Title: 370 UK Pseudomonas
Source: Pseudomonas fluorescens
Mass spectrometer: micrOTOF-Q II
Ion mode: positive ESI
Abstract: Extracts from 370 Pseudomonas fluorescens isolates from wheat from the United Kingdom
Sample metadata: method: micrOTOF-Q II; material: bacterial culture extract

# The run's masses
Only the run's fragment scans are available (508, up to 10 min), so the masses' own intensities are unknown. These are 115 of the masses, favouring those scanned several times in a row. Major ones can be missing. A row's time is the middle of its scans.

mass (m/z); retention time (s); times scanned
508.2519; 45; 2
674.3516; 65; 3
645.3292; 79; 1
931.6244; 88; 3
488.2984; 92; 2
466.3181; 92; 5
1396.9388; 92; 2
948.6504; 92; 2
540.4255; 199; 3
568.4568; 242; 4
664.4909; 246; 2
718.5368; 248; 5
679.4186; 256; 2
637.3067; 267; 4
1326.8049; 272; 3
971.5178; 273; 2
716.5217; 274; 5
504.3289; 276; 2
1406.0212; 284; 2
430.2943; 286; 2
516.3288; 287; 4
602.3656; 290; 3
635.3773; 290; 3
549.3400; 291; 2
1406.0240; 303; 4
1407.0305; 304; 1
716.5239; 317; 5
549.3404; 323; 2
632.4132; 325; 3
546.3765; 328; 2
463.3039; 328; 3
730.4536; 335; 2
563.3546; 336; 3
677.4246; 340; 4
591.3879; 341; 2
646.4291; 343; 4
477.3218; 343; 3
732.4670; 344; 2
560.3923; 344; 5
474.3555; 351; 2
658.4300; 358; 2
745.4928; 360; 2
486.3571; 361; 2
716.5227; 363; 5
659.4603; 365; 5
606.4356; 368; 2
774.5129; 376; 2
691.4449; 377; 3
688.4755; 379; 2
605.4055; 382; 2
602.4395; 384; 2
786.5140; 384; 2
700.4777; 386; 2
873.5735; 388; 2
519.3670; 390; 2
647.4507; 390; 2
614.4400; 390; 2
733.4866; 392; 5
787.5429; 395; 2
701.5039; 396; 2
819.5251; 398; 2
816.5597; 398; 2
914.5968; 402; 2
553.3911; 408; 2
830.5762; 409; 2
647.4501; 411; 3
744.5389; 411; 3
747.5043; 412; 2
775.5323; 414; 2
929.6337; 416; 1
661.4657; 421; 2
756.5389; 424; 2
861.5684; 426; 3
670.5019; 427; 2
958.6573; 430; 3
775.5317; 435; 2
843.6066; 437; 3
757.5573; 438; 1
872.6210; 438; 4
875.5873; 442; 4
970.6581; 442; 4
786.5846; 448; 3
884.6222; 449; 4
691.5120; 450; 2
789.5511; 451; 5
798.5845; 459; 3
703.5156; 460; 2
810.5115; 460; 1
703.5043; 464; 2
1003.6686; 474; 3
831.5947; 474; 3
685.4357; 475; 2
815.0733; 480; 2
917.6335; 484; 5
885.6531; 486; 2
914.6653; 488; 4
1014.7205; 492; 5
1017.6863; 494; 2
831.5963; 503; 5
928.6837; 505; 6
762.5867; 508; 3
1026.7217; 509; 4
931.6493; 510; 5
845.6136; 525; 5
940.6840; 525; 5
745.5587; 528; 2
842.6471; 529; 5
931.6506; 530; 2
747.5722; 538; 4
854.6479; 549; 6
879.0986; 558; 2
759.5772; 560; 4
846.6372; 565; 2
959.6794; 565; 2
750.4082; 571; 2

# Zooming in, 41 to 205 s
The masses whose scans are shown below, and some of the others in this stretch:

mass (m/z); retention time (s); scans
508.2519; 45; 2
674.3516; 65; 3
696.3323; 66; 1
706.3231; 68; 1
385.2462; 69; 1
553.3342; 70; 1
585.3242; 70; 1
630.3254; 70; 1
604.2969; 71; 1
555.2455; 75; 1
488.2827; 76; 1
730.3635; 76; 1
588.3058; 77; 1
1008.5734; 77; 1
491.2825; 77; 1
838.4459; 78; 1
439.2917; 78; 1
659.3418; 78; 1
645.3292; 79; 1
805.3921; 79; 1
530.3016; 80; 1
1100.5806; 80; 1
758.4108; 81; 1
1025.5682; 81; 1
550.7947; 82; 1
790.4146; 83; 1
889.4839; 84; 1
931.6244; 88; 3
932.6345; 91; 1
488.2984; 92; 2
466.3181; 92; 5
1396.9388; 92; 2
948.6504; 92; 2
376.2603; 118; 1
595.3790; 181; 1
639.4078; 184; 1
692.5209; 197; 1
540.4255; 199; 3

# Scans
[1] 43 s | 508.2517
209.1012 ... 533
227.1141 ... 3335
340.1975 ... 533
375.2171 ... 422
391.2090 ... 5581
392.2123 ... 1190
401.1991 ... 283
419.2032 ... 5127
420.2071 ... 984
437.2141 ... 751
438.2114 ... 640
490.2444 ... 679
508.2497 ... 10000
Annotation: Candidate ion formulas, none certain: C30H38NO4S+ 0.11.

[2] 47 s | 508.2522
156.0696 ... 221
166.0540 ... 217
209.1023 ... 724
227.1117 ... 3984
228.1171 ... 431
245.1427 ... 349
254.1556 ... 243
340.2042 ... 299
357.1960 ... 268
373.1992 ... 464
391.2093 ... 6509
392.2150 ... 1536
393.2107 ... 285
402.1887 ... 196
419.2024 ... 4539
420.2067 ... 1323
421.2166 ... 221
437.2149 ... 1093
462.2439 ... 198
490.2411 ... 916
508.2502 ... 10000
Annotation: Losses from the precursor: H2O to 490.2411. Candidate ion formulas, none certain: C21H38N3O11+ 0.20.

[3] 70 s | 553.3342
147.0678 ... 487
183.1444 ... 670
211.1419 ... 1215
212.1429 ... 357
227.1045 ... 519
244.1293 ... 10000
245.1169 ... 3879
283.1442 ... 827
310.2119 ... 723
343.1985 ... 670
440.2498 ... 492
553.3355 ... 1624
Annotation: [M+H]+ of C26H44N6O7; a weak lead is CC(C)CC(N)C(=O)N1CCCC1C(=O)NC(C(=O)N1CCCC1C(=O)NC(CCC(N)=O)C(=O)O)C(C)C or something close to it. (p = 0.56).
Peaks:
  244.1293 = C10H18N3O4+
  283.1442 = C17H19N2O2+
  553.3355 = C26H45N6O7+ precursor

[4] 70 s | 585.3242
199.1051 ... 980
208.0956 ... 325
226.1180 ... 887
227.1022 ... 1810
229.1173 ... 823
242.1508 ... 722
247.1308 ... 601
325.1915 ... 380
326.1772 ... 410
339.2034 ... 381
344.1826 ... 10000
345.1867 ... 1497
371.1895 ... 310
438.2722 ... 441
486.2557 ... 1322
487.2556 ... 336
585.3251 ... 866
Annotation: Likely formula C26H44N6O9 ([M+H]+, ion C26H45N6O9+). (p = 0.96).
Peaks:
  199.1051 = C4H15N4O5+
  226.1180 = C10H16N3O3+
  242.1508 = C11H20N3O3+
  486.2557 = C21H36N5O8+
  585.3251 = C26H45N6O9+ precursor

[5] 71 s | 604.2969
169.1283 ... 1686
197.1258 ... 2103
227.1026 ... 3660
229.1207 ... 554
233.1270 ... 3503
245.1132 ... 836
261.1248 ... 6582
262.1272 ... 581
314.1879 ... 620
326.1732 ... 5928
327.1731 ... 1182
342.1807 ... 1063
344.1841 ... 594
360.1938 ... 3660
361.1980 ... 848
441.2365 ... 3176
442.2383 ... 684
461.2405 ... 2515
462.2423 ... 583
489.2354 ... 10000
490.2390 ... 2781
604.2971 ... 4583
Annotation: [M+H]+ of C29H41N5O9; probably beta-casochemotide-1, CC(C)C(NC(=O)C1CCCN1C(=O)C(N)Cc1ccc(O)cc1)C(=O)NC(CCC(=O)O)C(=O)N1CCCC1C(=O)O or a near isomer. (p = 0.73).
Peaks:
  197.1258 = C5H17N4O4+
  227.1026 = C10H15N2O4+
  245.1132 = C10H17N2O5+
  489.2354 = C24H33N4O7+
  604.2971 = C29H42N5O9+ precursor

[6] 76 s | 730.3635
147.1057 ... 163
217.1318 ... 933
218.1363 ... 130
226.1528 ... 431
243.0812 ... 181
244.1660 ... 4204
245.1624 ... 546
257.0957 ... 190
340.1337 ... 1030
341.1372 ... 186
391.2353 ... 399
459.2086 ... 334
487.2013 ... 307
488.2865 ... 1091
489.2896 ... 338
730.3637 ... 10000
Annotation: Likely formula C35H51N7O8S ([M+H]+, ion C35H52N7O8S+). (p = 0.93).
Possible structures for C35H51N7O8S [M+H]+ (probability):
  CSCCC(NC(=O)C1CCC(=O)N1)C(=O)N1CCCC1C(=O)NC(Cc1ccccc1)C(=O)N1CCCC1C(=O)NC(CCCCN)C(=O)O (in silico), p=0.23
  something else, p=0.77
Peaks:
  244.1660 = C11H22N3O3+
  730.3637 = C35H52N7O8S+ precursor

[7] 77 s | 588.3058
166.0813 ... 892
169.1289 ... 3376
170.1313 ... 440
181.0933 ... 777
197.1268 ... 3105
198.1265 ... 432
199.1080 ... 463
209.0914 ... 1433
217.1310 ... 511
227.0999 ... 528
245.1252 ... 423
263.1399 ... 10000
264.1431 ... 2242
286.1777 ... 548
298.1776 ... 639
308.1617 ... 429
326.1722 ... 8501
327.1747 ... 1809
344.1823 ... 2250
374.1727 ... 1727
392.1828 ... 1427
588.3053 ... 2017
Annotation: [M+H]+ of C29H41N5O8; probably CC(C)C(NC(=O)C1CCCN1)C(=O)NC(CCC(=O)O)C(=O)N1CCCC1C(=O)NC(Cc1ccccc1)C(=O)O or a near isomer. (p = 0.77). Likely class: Polypeptides.
Peaks:
  166.0813 = C4H12N3O4+
  181.0933 = C4H13N4O4+
  198.1265 = C14H16N+
  199.1080 = C9H15N2O3+
  209.0914 = C10H13N2O3+
  227.0999 = C5H15N4O6+
  245.1252 = C9H17N4O4+
  263.1399 = C14H19N2O3+
  374.1727 = C19H24N3O5+
  588.3053 = C29H42N5O8+ precursor

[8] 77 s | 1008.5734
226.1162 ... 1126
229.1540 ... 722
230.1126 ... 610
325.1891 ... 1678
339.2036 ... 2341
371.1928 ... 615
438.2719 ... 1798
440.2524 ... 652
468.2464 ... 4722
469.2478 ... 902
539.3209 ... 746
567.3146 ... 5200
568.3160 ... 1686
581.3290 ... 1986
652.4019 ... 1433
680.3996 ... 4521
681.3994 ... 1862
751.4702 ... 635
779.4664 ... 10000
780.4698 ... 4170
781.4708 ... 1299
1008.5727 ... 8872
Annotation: [M+H]+ of C46H77N11O14; a weak lead is CCC(C)C(NC(=O)C(CCC(=O)O)NC(=O)C(CC(C)C)NC(=O)C(CCC(N)=O)NC(=O)C1CCCN1C(=O)C(N)C(C)C)C(=O)NC(C(=O)N1CCCC1C(=O)NC(CC(N)=O)C(=O)O)C(C)C or something close to it. (p = 0.63)

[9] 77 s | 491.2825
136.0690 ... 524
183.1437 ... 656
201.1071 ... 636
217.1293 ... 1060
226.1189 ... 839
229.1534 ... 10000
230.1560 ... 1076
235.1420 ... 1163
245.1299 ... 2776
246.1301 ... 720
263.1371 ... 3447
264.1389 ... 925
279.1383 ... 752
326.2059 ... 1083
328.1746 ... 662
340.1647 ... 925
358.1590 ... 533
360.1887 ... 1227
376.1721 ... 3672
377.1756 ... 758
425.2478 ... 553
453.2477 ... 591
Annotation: Ion formula probably C25H39N4O6+. This spectrum alone may not be enough to confirm it. (p = 0.62).
Possible structures for C25H38N4O6 [M+H]+ (probability):
  tyrosyl-l-valyl-l-prolyl-l-leucine, CC(C)CC(NC(=O)C1CCCN1C(=O)C(NC(=O)C(N)Cc1ccc(O)cc1)C(C)C)C(=O)O, p=0.15
  CCC(C)C(NC(=O)C1CCCN1C(=O)C(NC(=O)C(N)Cc1ccc(O)cc1)C(C)C)C(=O)O (in silico), p=0.04
  something else, p=0.81
Peaks:
  217.1293 = C8H17N4O3+
  226.1189 = C10H16N3O3+
  229.1534 = C11H21N2O3+
  246.1301 = C18H16N+
  326.2059 = C16H28N3O4+
  328.1746 = C16H26NO6+
  360.1887 = C19H26N3O4+
  376.1721 = C20H26NO6+

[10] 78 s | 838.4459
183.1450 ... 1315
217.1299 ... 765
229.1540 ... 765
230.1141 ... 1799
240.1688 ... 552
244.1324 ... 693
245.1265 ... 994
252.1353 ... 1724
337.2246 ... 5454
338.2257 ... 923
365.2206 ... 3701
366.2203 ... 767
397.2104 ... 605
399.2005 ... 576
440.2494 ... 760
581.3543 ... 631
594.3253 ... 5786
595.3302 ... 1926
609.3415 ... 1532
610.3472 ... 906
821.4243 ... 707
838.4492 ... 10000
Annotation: [M+H]+ of C41H59N9O10; a weak lead is CCC(C)C(NC(=O)C1CCCN1C(=O)CNC(=O)C1CCCN1C(=O)C(Cc1ccccc1)NC(=O)C1CCCN1)C(=O)N1CCCC1C(=O)NC(CC(N)=O)C(=O)O or something close to it. (p = 0.50). Likely class: Peptidomimetics.
Peaks:
  217.1299 = C8H17N4O3+
  252.1353 = C12H18N3O3+
  821.4243 = C41H57N8O10+
  838.4492 = C41H60N9O10+ precursor

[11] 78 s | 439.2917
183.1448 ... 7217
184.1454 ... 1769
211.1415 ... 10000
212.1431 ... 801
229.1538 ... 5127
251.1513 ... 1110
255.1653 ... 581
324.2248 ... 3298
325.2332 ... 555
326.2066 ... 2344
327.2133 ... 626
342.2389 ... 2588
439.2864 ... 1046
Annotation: Likely formula C22H38N4O5 ([M+H]+, ion C22H39N4O5+). (p = 0.94). Likely class: Polypeptides.
Possible structures for C22H38N4O5 [M+H]+ (probability):
  CC(C)CC(N)C(=O)N1CCCC1C(=O)NC(CC(C)C)C(=O)N1CCCC1C(=O)O (in silico), p=0.07
  CCC(C)C(N)C(=O)N1CCCC1C(=O)NC(CC(C)C)C(=O)N1CCCC1C(=O)O (in silico), p=0.04
  CCC(C)C(NC(=O)C1CCCN1C(=O)C(N)CC(C)C)C(=O)N1CCCC1C(=O)O (in silico), p=0.03
  something else, p=0.86
Peaks:
  211.1415 = C6H19N4O4+
  229.1538 = C11H21N2O3+
  251.1513 = C12H19N4O2+
  255.1653 = C8H23N4O5+
  324.2248 = C17H30N3O3+
  326.2066 = C16H28N3O4+
  327.2133 = C18H31O5+
  342.2389 = C17H32N3O4+
  439.2864 = C22H39N4O5+ precursor

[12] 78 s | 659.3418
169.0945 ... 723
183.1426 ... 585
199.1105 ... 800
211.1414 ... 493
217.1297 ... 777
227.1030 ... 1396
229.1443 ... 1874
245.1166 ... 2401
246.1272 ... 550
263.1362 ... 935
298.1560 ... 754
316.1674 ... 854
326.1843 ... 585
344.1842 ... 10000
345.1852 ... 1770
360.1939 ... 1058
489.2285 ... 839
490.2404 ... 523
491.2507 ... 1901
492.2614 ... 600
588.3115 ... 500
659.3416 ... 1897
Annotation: Likely formula C32H46N6O9 ([M+H]+, ion C32H47N6O9+). (p = 0.91). Likely class: Carboxylic acids and derivatives. This scan alone may not settle the call.
Possible structures for C32H46N6O9 [M+H]+ (probability):
  CC(N)C(=O)N1CCCC1C(=O)NC(Cc1ccccc1)C(=O)N1CCCC1C(=O)NC(CCC(=O)O)C(=O)NC(C(=O)O)C(C)C (in silico), p=0.20
  something else, p=0.80
Peaks:
  199.1105 = C14H15O+
  211.1414 = C6H19N4O4+
  217.1297 = C8H17N4O3+
  246.1272 = C18H16N+
  490.2404 = C26H36NO8+
  659.3416 = C32H47N6O9+ precursor

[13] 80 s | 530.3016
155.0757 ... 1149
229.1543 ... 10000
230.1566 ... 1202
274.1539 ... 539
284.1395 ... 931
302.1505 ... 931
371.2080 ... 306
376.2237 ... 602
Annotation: [M+H]+ of C27H39N5O6; a weak lead is CCC(C)C(NC(=O)C1CCCN1C(=O)CNC(=O)C1CCCN1C(=O)C(N)Cc1ccccc1)C(=O)O or something close to it. (p = 0.52). Likely class: Polypeptides.
Possible structures for C27H39N5O6 [M+H]+ (probability):
  CCC(C)C(NC(=O)C1CCCN1C(=O)CNC(=O)C1CCCN1C(=O)C(N)Cc1ccccc1)C(=O)O, p=0.36
  CC(C)CC(NC(=O)C1CCCN1C(=O)CNC(=O)C1CCCN1C(=O)C(N)Cc1ccccc1)C(=O)O (in silico), p=0.08
  CCC(C)C(NC(=O)C1CCCN1C(=O)C(Cc1ccccc1)NC(=O)C1CCCN1C(=O)CN)C(=O)O, p=0.04
  something else, p=0.52
Peaks:
  229.1543 = C11H21N2O3+
  284.1395 = C16H18N3O2+
  302.1505 = C16H20N3O3+

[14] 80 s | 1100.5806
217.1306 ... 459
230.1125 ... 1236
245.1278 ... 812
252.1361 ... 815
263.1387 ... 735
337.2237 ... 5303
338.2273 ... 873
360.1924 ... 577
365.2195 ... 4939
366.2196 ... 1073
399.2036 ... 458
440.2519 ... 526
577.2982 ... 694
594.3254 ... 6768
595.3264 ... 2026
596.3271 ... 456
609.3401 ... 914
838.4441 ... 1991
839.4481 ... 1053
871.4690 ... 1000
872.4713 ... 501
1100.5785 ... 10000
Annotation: The ion is C55H78N11O13+. (p = 0.98).
Peaks:
  217.1306 = C8H17N4O3+
  1100.5785 = C55H78N11O13+ precursor

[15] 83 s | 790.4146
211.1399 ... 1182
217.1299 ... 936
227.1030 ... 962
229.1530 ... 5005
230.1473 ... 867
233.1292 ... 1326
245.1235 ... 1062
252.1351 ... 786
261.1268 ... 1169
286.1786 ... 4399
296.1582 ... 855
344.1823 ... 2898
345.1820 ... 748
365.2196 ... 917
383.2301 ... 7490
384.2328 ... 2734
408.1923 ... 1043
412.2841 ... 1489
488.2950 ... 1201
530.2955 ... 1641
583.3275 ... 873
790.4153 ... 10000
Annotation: [M+H]+ of C41H55N7O9; a weak lead is CCC(C)C(NC(=O)C1CCCN1C(=O)CNC(=O)C1CCCN1C(=O)C(Cc1ccccc1)NC(=O)C1CCCN1C(=O)C(N)Cc1ccc(O)cc1)C(=O)O or something close to it. (p = 0.57).
Peaks:
  211.1399 = C6H19N4O4+
  217.1299 = C8H17N4O3+
  233.1292 = C13H17N2O2+
  245.1235 = C9H17N4O4+
  252.1351 = C12H18N3O3+
  261.1268 = C19H17O+
  790.4153 = C41H56N7O9+ precursor

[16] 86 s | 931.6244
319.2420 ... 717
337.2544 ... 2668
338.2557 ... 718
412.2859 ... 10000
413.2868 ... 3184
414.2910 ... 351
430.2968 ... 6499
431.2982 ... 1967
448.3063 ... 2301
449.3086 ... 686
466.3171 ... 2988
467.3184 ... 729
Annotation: The ion is C52H87N2O12+. (p = 1.00).
Peaks:
  319.2420 = C24H31+
  337.2544 = C24H33O+
  430.2968 = C26H40NO4+
  448.3063 = C26H42NO5+
  466.3171 = C26H44NO6+

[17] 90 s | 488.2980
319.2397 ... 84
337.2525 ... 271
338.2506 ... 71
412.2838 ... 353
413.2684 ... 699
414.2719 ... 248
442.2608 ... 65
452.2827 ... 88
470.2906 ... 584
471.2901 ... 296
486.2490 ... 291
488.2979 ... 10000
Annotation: The ion is C26H43NNaO6+. (p = 1.00). Likely class: Steroids and steroid derivatives.
Peaks:
  442.2608 = C24H37NNaO5+
  470.2906 = C26H41NNaO5+
  488.2979 = C26H43NNaO6+ precursor

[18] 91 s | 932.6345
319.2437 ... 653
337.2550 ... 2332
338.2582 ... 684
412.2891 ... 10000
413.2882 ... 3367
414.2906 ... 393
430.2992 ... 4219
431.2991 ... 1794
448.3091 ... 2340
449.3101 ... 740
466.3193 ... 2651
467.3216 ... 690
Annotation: Ion formula probably C52H87N2O12+. The selected precursor is its M+1 isotope peak. (p = 0.84)

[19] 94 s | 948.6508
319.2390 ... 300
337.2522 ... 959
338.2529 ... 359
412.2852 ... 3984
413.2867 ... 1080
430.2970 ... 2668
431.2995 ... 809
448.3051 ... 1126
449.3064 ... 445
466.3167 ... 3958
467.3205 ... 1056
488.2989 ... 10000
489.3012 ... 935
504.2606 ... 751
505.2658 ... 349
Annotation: Tentatively glycocholic acid, CC(CCC(=O)NCC(=O)O)C1CCC2C3C(O)CC4CC(O)CCC4(C)C3CC(O)C12C (C26H43NO6, [2M+NH4]+). This ion alone may not settle the call. (p = 0.54).
Peaks:
  430.2970 = C26H40NO4+

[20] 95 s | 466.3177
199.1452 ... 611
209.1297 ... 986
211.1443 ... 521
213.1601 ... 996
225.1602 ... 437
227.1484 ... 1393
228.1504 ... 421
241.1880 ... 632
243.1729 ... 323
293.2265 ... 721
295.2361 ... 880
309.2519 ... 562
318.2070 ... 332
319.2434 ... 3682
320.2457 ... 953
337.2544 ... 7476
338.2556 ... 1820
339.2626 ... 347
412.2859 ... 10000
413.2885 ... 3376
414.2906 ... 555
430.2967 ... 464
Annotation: Comes out with scan 19, and together they fit one molecule, C26H43NO6, as [2M+NH4]+ there and [M+H]+ here. [M+H]+ of C26H43NO6. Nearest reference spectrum glycocholic acid, CC(CCC(=O)NCC(=O)O)C1CCC2C3C(O)CC4CC(O)CCC4(C)C3CC(O)C12C; the fit is partial, so an isomer is as likely. Belongs to Lipids and lipid-like molecules > Steroids and steroid derivatives.
Peaks:
  243.1729 = C17H23O+
  319.2434 = C24H31+
  337.2544 = C24H33O+
  412.2859 = C26H38NO3+
  430.2967 = C26H40NO4+

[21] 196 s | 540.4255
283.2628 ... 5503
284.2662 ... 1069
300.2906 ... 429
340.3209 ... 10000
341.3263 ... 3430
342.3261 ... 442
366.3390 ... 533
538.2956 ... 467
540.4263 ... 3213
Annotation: Likely formula C31H57NO6 ([M+H]+, ion C31H58NO6+). (p = 0.81). Likely class: Fatty Acyls.
Possible structures for C31H57NO6 [M+H]+ (probability):
  CCCCCCCCCCCCCCCC(=O)OCCN1C(C)(C)CC(OC(=O)CCC(=O)O)CC1(C)C (in silico), p=0.23
  something else, p=0.77
Peaks:
  283.2628 = C18H35O2+
  300.2906 = C18H38NO2+
  340.3209 = C21H42NO2+
  366.3390 = C23H44NO2+
  540.4263 = C31H58NO6+ precursor

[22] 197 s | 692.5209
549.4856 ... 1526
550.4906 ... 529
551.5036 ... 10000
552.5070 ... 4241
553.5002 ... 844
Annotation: Fragments are those of a phosphatidylethanolamine. Mass fits PE 32:0, C37H74NO8P, as [M+H]+. Only the total of carbons and double bonds is known.
Peaks:
  551.5036 = C35H67O4+

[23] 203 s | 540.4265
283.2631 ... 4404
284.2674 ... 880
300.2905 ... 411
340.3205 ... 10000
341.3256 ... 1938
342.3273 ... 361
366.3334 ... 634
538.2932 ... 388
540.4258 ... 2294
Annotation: Likely formula C31H57NO6 ([M+H]+, ion C31H58NO6+). This scan alone may not settle the call. (p = 0.73).
Possible structures for C31H57NO6 [M+H]+ (probability):
  CCCCCCCCCCCCCCCC(=O)OCCN1C(C)(C)CC(OC(=O)CCC(=O)O)CC1(C)C (in silico), p=0.18
  something else, p=0.82
Peaks:
  283.2631 = C18H35O2+
  300.2905 = C18H38NO2+
  340.3205 = C21H42NO2+
  366.3334 = C23H44NO2+
  540.4258 = C31H58NO6+ precursor

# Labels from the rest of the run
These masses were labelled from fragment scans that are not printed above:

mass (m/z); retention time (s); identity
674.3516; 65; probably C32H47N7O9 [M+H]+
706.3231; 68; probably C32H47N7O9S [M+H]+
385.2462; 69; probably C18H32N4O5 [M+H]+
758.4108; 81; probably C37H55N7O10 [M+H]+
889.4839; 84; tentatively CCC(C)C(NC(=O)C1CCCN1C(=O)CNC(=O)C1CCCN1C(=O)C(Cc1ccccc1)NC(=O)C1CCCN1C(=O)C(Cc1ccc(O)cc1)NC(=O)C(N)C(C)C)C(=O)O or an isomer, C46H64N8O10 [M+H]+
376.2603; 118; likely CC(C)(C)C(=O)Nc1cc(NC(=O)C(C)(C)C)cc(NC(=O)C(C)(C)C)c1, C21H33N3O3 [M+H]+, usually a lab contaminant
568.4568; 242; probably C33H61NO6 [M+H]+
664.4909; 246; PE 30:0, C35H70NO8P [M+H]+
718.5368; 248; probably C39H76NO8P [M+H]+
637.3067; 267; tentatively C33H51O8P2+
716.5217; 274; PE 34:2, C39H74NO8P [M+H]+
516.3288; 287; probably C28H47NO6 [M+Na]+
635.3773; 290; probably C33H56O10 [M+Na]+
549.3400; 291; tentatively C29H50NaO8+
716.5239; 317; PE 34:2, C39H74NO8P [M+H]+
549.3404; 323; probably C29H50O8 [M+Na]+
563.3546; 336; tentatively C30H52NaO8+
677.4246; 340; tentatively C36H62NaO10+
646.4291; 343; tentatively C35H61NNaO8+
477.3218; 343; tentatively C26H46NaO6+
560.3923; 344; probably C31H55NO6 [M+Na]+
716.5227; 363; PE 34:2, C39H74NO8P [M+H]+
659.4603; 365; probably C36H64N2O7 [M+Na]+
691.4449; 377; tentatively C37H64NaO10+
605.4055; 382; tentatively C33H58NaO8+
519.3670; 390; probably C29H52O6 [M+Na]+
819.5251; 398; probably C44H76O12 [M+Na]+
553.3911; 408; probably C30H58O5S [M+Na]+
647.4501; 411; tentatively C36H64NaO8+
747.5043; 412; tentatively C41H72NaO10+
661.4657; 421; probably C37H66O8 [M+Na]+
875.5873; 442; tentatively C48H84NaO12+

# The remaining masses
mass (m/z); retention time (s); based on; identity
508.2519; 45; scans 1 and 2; unassigned
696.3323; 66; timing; probably [M+Na]+ of the molecule that gives 674.3516 (C32H47N7O9)
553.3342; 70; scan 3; tentatively CC(C)CC(N)C(=O)N1CCCC1C(=O)NC(C(=O)N1CCCC1C(=O)NC(CCC(N)=O)C(=O)O)C(C)C or an isomer, C26H44N6O7 [M+H]+
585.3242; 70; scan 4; probably C26H44N6O9 [M+H]+
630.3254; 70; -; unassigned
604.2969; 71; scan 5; likely beta-casochemotide-1 or an isomer, C29H41N5O9 [M+H]+
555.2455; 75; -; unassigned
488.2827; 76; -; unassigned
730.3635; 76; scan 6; probably C35H51N7O8S [M+H]+
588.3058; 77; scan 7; likely CC(C)C(NC(=O)C1CCCN1)C(=O)NC(CCC(=O)O)C(=O)N1CCCC1C(=O)NC(Cc1ccccc1)C(=O)O or an isomer, C29H41N5O8 [M+H]+
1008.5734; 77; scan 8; tentatively CCC(C)C(NC(=O)C(CCC(=O)O)NC(=O)C(CC(C)C)NC(=O)C(CCC(N)=O)NC(=O)C1CCCN1C(=O)C(N)C(C)C)C(=O)NC(C(=O)N1CCCC1C(=O)NC(CC(N)=O)C(=O)O)C(C)C or an isomer, C46H77N11O14 [M+H]+
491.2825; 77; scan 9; tentatively C25H39N4O6+
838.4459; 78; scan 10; tentatively CCC(C)C(NC(=O)C1CCCN1C(=O)CNC(=O)C1CCCN1C(=O)C(Cc1ccccc1)NC(=O)C1CCCN1)C(=O)N1CCCC1C(=O)NC(CC(N)=O)C(=O)O or an isomer, C41H59N9O10 [M+H]+
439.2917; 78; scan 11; probably C22H38N4O5 [M+H]+
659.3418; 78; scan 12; probably C32H46N6O9 [M+H]+
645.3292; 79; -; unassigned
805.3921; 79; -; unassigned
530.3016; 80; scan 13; tentatively CCC(C)C(NC(=O)C1CCCN1C(=O)CNC(=O)C1CCCN1C(=O)C(N)Cc1ccccc1)C(=O)O or an isomer, C27H39N5O6 [M+H]+
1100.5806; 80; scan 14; C55H78N11O13+
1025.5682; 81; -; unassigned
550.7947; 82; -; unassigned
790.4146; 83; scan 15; tentatively CCC(C)C(NC(=O)C1CCCN1C(=O)CNC(=O)C1CCCN1C(=O)C(Cc1ccccc1)NC(=O)C1CCCN1C(=O)C(N)Cc1ccc(O)cc1)C(=O)O or an isomer, C41H55N7O9 [M+H]+
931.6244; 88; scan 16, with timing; probably [2M+H]+ of the molecule that gives 466.3181 (tentatively glycocholic acid or an isomer)
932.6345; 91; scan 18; perhaps an isotope peak of C52H87N2O12+
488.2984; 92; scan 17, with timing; probably [M+Na]+ of the molecule that gives 466.3181 (tentatively glycocholic acid or an isomer)
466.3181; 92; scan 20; tentatively glycocholic acid or an isomer, C26H43NO6 [M+H]+
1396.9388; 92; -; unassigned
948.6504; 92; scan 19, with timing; probably [2M+NH4]+ of the molecule that gives 466.3181 (tentatively glycocholic acid or an isomer)
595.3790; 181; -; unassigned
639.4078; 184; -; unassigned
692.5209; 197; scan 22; PE 32:0, C37H74NO8P [M+H]+
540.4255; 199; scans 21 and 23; probably C31H57NO6 [M+H]+
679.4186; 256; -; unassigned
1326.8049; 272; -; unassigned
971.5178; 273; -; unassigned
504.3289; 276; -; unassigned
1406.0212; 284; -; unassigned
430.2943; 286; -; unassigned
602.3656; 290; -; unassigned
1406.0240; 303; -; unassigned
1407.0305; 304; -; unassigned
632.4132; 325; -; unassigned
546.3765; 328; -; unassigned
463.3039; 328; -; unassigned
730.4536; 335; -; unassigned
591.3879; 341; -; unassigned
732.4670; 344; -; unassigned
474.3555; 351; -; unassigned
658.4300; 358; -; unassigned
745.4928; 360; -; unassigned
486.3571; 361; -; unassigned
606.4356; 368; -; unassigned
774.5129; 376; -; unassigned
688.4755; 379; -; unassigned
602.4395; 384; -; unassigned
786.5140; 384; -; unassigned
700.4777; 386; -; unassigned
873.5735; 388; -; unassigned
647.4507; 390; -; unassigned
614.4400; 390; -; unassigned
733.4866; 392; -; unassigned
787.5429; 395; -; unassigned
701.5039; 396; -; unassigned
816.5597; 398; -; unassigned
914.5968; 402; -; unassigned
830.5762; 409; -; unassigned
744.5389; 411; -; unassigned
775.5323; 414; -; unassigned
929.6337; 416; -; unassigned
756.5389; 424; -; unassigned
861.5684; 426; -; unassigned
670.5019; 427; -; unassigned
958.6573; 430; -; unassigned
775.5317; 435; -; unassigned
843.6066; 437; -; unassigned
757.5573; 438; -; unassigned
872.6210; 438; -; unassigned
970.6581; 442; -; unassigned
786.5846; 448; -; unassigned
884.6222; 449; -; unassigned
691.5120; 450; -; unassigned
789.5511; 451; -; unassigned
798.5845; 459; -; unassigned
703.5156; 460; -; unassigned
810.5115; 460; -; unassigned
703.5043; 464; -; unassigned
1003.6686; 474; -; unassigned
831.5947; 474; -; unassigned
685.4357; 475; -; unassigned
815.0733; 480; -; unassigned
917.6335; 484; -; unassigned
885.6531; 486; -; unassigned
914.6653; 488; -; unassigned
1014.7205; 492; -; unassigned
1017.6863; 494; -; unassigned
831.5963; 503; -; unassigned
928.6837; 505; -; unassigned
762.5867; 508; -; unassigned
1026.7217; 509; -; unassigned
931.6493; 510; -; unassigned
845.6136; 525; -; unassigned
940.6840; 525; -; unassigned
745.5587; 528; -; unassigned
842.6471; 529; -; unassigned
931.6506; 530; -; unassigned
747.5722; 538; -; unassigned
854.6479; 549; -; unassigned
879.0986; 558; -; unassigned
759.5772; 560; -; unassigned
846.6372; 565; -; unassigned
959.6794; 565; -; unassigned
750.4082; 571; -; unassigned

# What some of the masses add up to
- At 65 s, 2 masses probably come from one molecule, C32H47N7O9: 674.3516 [M+H]+ and 696.3323 [M+Na]+.
- At 92 s, 4 masses probably come from one molecule, tentatively glycocholic acid or an isomer (C26H43NO6): 466.3181 [M+H]+, 488.2984 [M+Na]+, 931.6244 [2M+H]+ and 948.6504 [2M+NH4]+.